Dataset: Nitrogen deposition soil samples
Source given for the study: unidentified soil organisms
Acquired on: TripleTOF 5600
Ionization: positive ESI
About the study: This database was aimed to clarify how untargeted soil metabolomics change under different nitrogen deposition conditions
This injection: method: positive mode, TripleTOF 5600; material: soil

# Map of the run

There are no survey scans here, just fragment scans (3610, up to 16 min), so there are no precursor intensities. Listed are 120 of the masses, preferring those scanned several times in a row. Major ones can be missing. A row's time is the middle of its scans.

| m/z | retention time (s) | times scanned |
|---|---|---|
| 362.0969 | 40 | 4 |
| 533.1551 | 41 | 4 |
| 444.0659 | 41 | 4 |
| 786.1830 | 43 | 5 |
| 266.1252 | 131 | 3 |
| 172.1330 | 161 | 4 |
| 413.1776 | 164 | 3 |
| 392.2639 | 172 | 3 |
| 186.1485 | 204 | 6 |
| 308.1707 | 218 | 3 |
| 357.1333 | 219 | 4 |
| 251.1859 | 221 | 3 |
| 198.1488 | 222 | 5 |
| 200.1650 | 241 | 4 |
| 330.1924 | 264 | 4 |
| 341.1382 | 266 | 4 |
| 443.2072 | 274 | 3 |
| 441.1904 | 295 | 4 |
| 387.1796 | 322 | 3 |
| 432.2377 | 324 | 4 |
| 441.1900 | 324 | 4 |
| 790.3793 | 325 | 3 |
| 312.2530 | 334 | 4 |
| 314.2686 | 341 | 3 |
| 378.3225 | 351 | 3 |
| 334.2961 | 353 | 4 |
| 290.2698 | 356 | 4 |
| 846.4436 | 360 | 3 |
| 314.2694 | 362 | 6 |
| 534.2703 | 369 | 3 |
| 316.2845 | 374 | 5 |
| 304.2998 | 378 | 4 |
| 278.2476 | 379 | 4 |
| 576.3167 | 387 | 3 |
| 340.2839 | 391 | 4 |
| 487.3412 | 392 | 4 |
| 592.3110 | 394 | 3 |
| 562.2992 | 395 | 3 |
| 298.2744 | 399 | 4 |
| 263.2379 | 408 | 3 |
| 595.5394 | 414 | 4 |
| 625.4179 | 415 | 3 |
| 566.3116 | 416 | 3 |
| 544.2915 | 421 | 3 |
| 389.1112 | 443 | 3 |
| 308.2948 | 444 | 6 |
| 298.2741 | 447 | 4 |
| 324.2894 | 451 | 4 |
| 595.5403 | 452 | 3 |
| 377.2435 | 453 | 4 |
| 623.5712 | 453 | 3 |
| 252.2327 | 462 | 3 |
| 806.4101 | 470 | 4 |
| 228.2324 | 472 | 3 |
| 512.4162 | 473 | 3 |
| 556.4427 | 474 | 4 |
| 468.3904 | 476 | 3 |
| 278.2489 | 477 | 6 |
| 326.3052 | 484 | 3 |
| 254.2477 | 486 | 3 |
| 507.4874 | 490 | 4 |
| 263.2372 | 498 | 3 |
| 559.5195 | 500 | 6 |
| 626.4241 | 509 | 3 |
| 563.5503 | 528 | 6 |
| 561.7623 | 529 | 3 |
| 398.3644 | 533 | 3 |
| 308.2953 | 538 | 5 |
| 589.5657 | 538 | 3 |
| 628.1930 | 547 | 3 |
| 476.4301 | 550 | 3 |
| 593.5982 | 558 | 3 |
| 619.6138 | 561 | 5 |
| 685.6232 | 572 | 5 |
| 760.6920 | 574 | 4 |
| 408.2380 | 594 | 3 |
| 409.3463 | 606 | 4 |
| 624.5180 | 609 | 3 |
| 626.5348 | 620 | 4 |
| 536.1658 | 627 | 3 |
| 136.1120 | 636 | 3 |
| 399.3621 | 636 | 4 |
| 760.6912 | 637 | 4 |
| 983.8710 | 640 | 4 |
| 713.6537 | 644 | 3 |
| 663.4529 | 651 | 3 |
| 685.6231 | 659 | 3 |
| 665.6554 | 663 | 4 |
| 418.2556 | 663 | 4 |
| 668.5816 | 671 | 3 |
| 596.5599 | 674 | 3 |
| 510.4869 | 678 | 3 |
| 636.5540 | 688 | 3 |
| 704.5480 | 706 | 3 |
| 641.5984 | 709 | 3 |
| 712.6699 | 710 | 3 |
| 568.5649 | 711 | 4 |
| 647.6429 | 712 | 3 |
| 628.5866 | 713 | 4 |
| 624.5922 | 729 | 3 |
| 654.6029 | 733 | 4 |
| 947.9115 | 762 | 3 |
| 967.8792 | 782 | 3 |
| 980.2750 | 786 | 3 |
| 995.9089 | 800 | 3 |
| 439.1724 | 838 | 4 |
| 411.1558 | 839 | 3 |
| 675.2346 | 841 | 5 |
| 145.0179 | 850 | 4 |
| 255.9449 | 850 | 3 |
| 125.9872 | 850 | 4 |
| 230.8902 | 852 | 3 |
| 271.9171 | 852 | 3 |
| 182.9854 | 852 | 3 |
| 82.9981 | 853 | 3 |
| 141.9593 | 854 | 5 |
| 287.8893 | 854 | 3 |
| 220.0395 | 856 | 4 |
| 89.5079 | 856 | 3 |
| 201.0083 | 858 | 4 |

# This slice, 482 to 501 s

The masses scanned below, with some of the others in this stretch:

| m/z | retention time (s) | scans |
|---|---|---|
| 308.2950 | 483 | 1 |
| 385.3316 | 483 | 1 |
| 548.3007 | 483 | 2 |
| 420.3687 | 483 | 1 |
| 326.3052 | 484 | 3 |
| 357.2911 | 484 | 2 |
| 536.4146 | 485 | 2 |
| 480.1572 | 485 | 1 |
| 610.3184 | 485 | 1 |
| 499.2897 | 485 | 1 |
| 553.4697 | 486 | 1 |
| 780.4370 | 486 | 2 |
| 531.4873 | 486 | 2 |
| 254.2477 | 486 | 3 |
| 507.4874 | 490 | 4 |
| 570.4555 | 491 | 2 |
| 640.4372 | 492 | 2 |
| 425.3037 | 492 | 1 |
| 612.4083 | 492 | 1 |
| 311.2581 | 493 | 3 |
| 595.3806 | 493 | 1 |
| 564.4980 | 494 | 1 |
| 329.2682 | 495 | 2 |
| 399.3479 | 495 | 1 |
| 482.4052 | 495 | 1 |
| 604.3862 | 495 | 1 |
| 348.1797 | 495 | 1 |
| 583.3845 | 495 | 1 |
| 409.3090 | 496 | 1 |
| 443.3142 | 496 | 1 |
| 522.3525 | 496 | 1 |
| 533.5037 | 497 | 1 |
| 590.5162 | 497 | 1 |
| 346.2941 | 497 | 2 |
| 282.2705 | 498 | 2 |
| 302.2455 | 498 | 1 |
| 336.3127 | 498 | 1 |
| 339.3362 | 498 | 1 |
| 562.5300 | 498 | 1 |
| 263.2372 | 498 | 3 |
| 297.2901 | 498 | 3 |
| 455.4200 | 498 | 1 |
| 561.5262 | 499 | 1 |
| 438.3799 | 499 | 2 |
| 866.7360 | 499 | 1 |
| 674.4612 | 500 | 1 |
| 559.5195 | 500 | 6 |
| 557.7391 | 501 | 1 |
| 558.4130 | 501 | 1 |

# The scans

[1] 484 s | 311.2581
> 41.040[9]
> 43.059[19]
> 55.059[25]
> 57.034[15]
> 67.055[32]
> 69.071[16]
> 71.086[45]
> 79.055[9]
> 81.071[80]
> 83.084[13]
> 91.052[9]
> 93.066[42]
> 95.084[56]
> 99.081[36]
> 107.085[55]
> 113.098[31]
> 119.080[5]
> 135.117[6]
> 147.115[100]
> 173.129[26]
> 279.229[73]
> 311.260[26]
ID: Composition C19H35O3+; not identified further. Confidence 0.98.
Peaks: 57.034 = C3H5O+; 67.055 = C5H7+; 69.071 = C5H9+; 71.086 = C5H11+; 79.055 = C6H7+; 81.071 = C6H9+; 83.084 = C6H11+; 95.084 = C7H11+; 99.081 = C6H11O+; 107.085 = C8H11+; 135.117 = C10H15+; 311.260 = precursor

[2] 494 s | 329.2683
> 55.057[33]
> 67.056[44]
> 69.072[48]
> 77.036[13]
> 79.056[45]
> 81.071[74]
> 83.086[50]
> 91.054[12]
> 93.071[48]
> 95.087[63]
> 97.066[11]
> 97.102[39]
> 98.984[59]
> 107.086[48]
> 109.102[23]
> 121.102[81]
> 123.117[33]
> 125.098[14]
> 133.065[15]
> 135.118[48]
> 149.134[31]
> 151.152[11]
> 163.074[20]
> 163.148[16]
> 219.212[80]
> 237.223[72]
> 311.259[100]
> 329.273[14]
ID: Likely formula C19H36O4 ([M+H]+, ion C19H37O4+). Confidence 0.94. Class: Glycerolipids.
Peaks: 79.056 = C6H7+; 81.071 = C6H9+; 83.086 = C6H11+; 91.054 = C7H7+; 93.071 = C7H9+; 95.087 = C7H11+; 97.066 = C6H9O+; 97.102 = C7H13+; 107.086 = C8H11+; 109.102 = C8H13+; 121.102 = C9H13+; 123.117 = C9H15+; 133.065 = C9H9O+; 135.118 = C10H15+; 163.148 = C12H19+; 219.212 = C16H27+; 237.223 = C16H29O+ (loss of C3H8O3); 311.259 = C19H35O3+ (loss of H2O)

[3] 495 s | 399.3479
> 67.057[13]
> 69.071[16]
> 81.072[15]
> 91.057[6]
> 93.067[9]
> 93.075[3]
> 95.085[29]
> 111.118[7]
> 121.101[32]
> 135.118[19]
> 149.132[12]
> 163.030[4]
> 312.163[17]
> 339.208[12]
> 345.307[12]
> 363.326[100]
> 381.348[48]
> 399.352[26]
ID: Tentative composition C24H47O4+. Confidence 0.81.
Peaks: 69.071 = C5H9+; 95.085 = C7H11+; 111.118 = C8H15+; 121.101 = C9H13+; 135.118 = C10H15+; 149.132 = C11H17+; 363.326 = C24H43O2+ (loss of 2 H2O)

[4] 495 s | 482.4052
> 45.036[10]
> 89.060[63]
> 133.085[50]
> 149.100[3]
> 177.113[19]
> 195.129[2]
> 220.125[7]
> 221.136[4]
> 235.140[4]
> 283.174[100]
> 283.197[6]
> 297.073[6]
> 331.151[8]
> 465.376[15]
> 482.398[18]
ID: Likely formula C25H52O7 ([M+NH4]+, ion C25H56NO7+). Confidence 0.90.
Possible structures for C25H52O7 [M+NH4]+ (probability): CCCCCCCCCCCCCOCCOCCOCCOCCOCCOCCO 28%; CCCCCCCCCCCC(C)OCCOCCOCCOCCOCCOCCO (in silico) 6%; other 66%
Peaks: 283.174 = C12H27O7+; 465.376 = C25H53O7+ (loss of NH3)

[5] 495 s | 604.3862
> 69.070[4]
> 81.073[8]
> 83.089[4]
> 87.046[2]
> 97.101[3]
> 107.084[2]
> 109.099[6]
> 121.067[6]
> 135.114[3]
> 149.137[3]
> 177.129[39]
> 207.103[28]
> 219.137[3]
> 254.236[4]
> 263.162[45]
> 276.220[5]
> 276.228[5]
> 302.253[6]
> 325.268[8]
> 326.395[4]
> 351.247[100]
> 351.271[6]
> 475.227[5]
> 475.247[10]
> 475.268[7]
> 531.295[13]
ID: Tentative composition C34H54NO8+.

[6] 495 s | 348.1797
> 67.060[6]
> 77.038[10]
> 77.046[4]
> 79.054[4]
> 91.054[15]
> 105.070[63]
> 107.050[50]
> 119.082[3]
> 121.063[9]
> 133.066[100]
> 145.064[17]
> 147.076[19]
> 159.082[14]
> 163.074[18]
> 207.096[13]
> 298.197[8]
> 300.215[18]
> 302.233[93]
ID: Likely formula C19H22O5 ([M+NH4]+, ion C19H26NO5+). Confidence 0.85.
Peaks: 77.038 = C6H5+; 79.054 = C6H7+; 91.054 = C7H7+; 105.070 = C8H9+; 107.050 = C7H7O+; 121.063 = C8H9O+; 133.066 = C9H9O+; 145.064 = C10H9O+; 163.074 = C10H11O2+

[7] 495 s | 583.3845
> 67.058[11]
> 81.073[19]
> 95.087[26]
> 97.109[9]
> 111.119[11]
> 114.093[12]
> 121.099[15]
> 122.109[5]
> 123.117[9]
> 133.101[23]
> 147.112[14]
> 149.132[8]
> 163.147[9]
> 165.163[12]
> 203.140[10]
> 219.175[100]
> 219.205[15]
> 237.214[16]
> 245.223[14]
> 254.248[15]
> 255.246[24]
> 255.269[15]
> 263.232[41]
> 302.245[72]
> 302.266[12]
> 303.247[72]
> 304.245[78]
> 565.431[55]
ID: Low-mass fragments fit 147.112 C6H15N2O2+, 133.101 C10H13+, 123.117 C9H15+, 114.093 C6H12NO+.

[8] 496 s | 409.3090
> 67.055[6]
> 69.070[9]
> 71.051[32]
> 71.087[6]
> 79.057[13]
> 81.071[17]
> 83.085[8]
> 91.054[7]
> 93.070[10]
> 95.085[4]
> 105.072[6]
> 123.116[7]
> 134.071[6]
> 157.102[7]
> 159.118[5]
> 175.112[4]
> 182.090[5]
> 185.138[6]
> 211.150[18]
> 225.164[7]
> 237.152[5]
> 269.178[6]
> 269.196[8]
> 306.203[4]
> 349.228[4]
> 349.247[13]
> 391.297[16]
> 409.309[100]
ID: Tentative composition C28H41O2+. The call may need more than this one scan. Confidence 0.58.
Peaks: 67.055 = C5H7+; 69.070 = C5H9+; 71.087 = C5H11+; 81.071 = C6H9+; 83.085 = C6H11+; 91.054 = C7H7+; 93.070 = C7H9+; 95.085 = C7H11+; 123.116 = C9H15+; 157.102 = C12H13+; 159.118 = C12H15+; 175.112 = C12H15O+; 225.164 = C17H21+; 391.297 = C28H39O+ (loss of H2O); 409.309 = precursor

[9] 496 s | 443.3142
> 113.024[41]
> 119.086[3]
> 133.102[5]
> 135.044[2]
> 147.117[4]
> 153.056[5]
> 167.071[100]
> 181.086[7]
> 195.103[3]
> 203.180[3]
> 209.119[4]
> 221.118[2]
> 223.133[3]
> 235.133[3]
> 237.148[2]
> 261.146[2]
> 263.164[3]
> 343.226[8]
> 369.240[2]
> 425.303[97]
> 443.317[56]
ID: Tentatively C=C1CCC2C(C)(CCC=C(C)C)C(O)CCC2(C)C1Cc1c(OC)oc(C)c(C)c1=O or a related isomer (C28H42O4, [M+H]+). Confidence 0.51.
Possible structures for C28H42O4 [M+H]+ (probability): C=C1CCC2C(C)(CCC=C(C)C)C(O)CCC2(C)C1Cc1c(OC)oc(C)c(C)c1=O 38%; other 62%
Peaks: 113.024 = C5H5O3+; 133.102 = C10H13+; 147.117 = C11H15+; 167.071 = C9H11O3+; 181.086 = C10H13O3+; 343.226 = C22H31O3+; 425.303 = C28H41O3+ (loss of H2O); 443.317 = precursor

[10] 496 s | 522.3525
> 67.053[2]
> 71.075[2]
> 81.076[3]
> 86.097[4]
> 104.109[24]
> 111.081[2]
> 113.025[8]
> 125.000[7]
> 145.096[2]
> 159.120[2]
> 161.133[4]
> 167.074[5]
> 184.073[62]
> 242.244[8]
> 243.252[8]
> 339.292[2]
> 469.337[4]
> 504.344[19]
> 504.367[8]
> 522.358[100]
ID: Composition C26H53NO7P+; not identified further. Confidence 1.00. Class: Glycerophospholipids.
Peaks: 86.097 = C5H12N+; 113.025 = C5H5O3+; 125.000 = C2H6O4P+; 161.133 = C12H17+; 184.073 = C5H15NO4P+; 504.344 = C26H51NO6P+ (loss of H2O); 522.358 = precursor

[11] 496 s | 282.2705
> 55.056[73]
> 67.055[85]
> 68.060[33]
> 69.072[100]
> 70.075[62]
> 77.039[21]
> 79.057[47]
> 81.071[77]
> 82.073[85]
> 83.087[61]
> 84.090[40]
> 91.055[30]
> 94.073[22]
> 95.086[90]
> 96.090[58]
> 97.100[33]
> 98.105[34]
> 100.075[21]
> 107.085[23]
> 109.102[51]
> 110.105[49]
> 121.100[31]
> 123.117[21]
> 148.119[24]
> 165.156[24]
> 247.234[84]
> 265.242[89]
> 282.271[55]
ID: Composition C18H34NO+; not identified further. What was isolated is the M+2 isotope of that ion.

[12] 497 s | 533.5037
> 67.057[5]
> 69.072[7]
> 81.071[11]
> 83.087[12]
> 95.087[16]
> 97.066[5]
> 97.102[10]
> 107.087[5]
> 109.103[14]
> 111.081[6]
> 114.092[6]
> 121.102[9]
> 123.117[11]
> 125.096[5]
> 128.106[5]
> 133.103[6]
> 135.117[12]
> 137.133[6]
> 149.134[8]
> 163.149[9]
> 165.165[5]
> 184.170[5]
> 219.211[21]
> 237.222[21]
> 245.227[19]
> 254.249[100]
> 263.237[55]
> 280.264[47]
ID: Ranked ion formulas (unconfirmed): C34H65N2O2+ 0.60. Under C34H65N2O2+: fragments: 280.264 C18H34NO+, 263.237 C18H31O+, 254.249 C16H32NO+, 245.227 C18H29+, 237.222 C16H29O+, 219.211 C16H27+, 184.170 C11H22NO+, 165.165 C12H21+, 163.149 C12H19+, 149.134 C11H17+, 137.133 C10H17+, 135.117 C10H15+, 128.106 C7H14NO+, 125.096 C8H13O+, 123.117 C9H15+, 121.102 C9H13+, 114.092 C6H12NO+, 111.081 C7H11O+, 109.103 C8H13+, 107.087 C8H11+, 97.102 C7H13+, 97.066 C6H9O+, 95.087 C7H11+, 83.087 C6H11+, 81.071 C6H9+.

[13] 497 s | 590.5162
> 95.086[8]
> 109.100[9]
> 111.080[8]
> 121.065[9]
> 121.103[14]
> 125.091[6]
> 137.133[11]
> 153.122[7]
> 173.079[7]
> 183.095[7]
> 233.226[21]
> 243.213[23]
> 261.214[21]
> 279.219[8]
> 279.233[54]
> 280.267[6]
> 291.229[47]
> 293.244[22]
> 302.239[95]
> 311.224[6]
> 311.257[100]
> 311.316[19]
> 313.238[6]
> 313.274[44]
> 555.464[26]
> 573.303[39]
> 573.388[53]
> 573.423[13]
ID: Low-mass fragments fit 137.133 C10H17+, 95.086 C7H11+.

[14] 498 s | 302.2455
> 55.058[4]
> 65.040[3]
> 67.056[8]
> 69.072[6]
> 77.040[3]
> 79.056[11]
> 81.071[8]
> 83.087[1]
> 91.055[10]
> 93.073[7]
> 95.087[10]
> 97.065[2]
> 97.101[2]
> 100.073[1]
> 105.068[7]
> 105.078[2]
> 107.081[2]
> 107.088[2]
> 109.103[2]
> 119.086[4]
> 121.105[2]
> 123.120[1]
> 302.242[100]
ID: A weak lead: FA 18:2 amide, C18H33NO, [M+Na]+. This ion alone may not settle the call. Confidence 0.62.
Peaks: 65.040 = C5H5+; 77.040 = C6H5+; 79.056 = C6H7+; 81.071 = C6H9+; 83.087 = C6H11+; 91.055 = C7H7+; 97.065 = C6H9O+; 97.101 = C7H13+; 119.086 = C9H11+; 302.242 = precursor

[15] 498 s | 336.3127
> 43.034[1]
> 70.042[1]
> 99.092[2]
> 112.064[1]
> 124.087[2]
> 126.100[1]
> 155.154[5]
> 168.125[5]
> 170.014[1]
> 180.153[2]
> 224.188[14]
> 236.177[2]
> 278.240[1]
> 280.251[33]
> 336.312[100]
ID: Tentatively 2-N,2-N,4-N,4-N-tetrabutyl-1,3,5-triazine-2,4-diamine, CCCCN(CCCC)c1ncnc(N(CCCC)CCCC)n1 (C19H37N5, [M+H]+). Confidence 0.59.
Possible structures for C19H37N5 [M+H]+ (probability): 2-N,2-N,4-N,4-N-tetrabutyl-1,3,5-triazine-2,4-diamine, CCCCN(CCCC)c1ncnc(N(CCCC)CCCC)n1 59%; CC(C)CN(CC(C)C)c1ncnc(N(CC(C)C)CC(C)C)n1 (in silico) 3%; other 38%
Peaks: 99.092 = C5H11N2+; 124.087 = C6H10N3+; 155.154 = C9H19N2+; 168.125 = C7H14N5+; 224.188 = C11H22N5+; 280.251 = C15H30N5+ (loss of C4H8); 336.312 = precursor

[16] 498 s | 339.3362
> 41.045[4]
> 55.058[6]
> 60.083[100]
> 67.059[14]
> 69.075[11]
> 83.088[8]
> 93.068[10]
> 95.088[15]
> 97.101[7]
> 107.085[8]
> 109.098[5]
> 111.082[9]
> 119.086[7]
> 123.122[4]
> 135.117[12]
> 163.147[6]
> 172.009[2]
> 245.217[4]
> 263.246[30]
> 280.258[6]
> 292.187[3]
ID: Tentative composition C21H43N2O+. This scan alone may not settle the call. Much of the strong signal is not assigned to this ion.

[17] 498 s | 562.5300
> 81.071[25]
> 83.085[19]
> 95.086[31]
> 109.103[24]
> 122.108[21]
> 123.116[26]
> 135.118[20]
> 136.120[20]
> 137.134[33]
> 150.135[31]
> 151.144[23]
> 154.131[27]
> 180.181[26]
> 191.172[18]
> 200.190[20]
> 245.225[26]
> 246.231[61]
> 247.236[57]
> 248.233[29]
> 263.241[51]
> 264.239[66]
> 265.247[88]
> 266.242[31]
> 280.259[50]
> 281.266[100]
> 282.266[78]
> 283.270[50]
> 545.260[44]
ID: Low-mass fragments fit 137.134 C10H17+, 135.118 C10H15+, 95.086 C7H11+, 83.085 C6H11+, 81.071 C6H9+.

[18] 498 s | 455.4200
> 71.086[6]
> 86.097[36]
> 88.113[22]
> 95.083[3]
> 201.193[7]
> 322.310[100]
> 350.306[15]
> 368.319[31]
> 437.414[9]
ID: Low-mass fragments fit 88.113 C5H14N+, 86.097 C5H12N+, 71.086 C5H11+.

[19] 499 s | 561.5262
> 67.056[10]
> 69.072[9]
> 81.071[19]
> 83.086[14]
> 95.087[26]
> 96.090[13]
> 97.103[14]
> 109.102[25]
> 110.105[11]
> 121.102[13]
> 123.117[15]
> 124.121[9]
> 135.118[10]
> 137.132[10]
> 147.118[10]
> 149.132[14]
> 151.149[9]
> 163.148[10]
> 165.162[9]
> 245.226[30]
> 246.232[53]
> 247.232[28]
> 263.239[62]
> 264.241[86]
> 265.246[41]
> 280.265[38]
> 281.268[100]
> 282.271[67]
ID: Tentative composition C36H67N2O2+. What was isolated is the M+2 isotope of that ion.

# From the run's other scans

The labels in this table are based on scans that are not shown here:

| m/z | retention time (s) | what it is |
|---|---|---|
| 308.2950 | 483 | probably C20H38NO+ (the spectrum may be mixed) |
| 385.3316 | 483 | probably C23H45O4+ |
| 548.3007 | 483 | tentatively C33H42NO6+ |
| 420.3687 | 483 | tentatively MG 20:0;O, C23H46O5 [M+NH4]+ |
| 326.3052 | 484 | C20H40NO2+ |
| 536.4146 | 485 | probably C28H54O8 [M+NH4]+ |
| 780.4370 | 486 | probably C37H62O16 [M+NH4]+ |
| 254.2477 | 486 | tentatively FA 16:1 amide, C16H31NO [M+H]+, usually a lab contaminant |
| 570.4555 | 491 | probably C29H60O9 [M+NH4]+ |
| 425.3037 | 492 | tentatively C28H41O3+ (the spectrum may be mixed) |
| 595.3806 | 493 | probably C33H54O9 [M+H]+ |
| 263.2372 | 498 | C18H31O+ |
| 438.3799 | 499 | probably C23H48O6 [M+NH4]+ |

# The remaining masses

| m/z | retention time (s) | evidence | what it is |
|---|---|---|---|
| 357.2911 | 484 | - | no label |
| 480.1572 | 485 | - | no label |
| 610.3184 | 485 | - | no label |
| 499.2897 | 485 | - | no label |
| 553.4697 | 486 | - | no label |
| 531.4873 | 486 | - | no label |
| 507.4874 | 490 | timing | probably [2M+H]+ of the molecule that gives 254.2477 (tentatively FA 16:1 amide), usually a lab contaminant |
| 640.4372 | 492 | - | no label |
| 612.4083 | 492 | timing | probably [M+NH4]+ of the molecule that gives 595.3806 (C33H54O9) |
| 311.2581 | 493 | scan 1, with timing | probably [M+H-H2O]+ of the molecule that gives 329.2682 (C19H36O4) |
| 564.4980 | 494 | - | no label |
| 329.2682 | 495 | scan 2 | probably C19H36O4 [M+H]+ |
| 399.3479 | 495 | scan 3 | tentatively C24H47O4+ |
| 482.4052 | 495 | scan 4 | probably C25H52O7 [M+NH4]+ |
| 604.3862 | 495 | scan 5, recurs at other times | tentatively C34H54NO8+ (perhaps background, or a peak's tail) |
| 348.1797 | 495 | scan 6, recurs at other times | probably C19H22O5 [M+NH4]+ (perhaps background, or a peak's tail) |
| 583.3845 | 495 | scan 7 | no label |
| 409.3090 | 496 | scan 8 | tentatively C28H41O2+ |
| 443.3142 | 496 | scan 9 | tentatively C=C1CCC2C(C)(CCC=C(C)C)C(O)CCC2(C)C1Cc1c(OC)oc(C)c(C)c1=O or an isomer, C28H42O4 [M+H]+ |
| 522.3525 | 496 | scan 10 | C26H53NO7P+ |
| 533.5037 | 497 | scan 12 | no label |
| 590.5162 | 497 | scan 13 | no label |
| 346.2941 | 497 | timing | probably [M+NH4]+ of the molecule that gives 329.2682 (C19H36O4) |
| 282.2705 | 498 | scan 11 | perhaps an isotope peak of C18H34NO+ |
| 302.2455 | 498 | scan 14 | tentatively FA 18:2 amide, C18H33NO [M+Na]+ |
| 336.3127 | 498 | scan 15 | tentatively 2-N,2-N,4-N,4-N-tetrabutyl-1,3,5-triazine-2,4-diamine, C19H37N5 [M+H]+, usually a lab contaminant |
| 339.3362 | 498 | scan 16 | tentatively C21H43N2O+ (the spectrum may be mixed) |
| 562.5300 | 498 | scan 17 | no label |
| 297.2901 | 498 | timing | probably [M+NH4]+ of the molecule that gives 302.2455 (tentatively FA 18:2 amide) |
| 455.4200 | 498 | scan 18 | no label |
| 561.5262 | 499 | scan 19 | perhaps an isotope peak of C36H67N2O2+ |
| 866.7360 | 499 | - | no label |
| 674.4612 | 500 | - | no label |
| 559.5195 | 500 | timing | probably [2M+H]+ of the molecule that gives 302.2455 (tentatively FA 18:2 amide) |
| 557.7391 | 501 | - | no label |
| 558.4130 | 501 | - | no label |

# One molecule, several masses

- At 486 s, 2 masses probably come from one molecule, tentatively FA 16:1 amide (C16H31NO), usually a lab contaminant: 254.2477 [M+H]+ and 507.4874 [2M+H]+.
- At 493 s, 2 masses probably come from one molecule, C33H54O9: 595.3806 [M+H]+ and 612.4083 [M+NH4]+.
- At 495 s, 3 masses probably come from one molecule, C19H36O4: 329.2682 [M+H]+, 346.2941 [M+NH4]+ and 311.2581 [M+H-H2O]+.
- At 498 s, 3 masses probably come from one molecule, tentatively FA 18:2 amide (C18H33NO): 302.2455 [M+Na]+, 297.2901 [M+NH4]+ and 559.5195 [2M+H]+.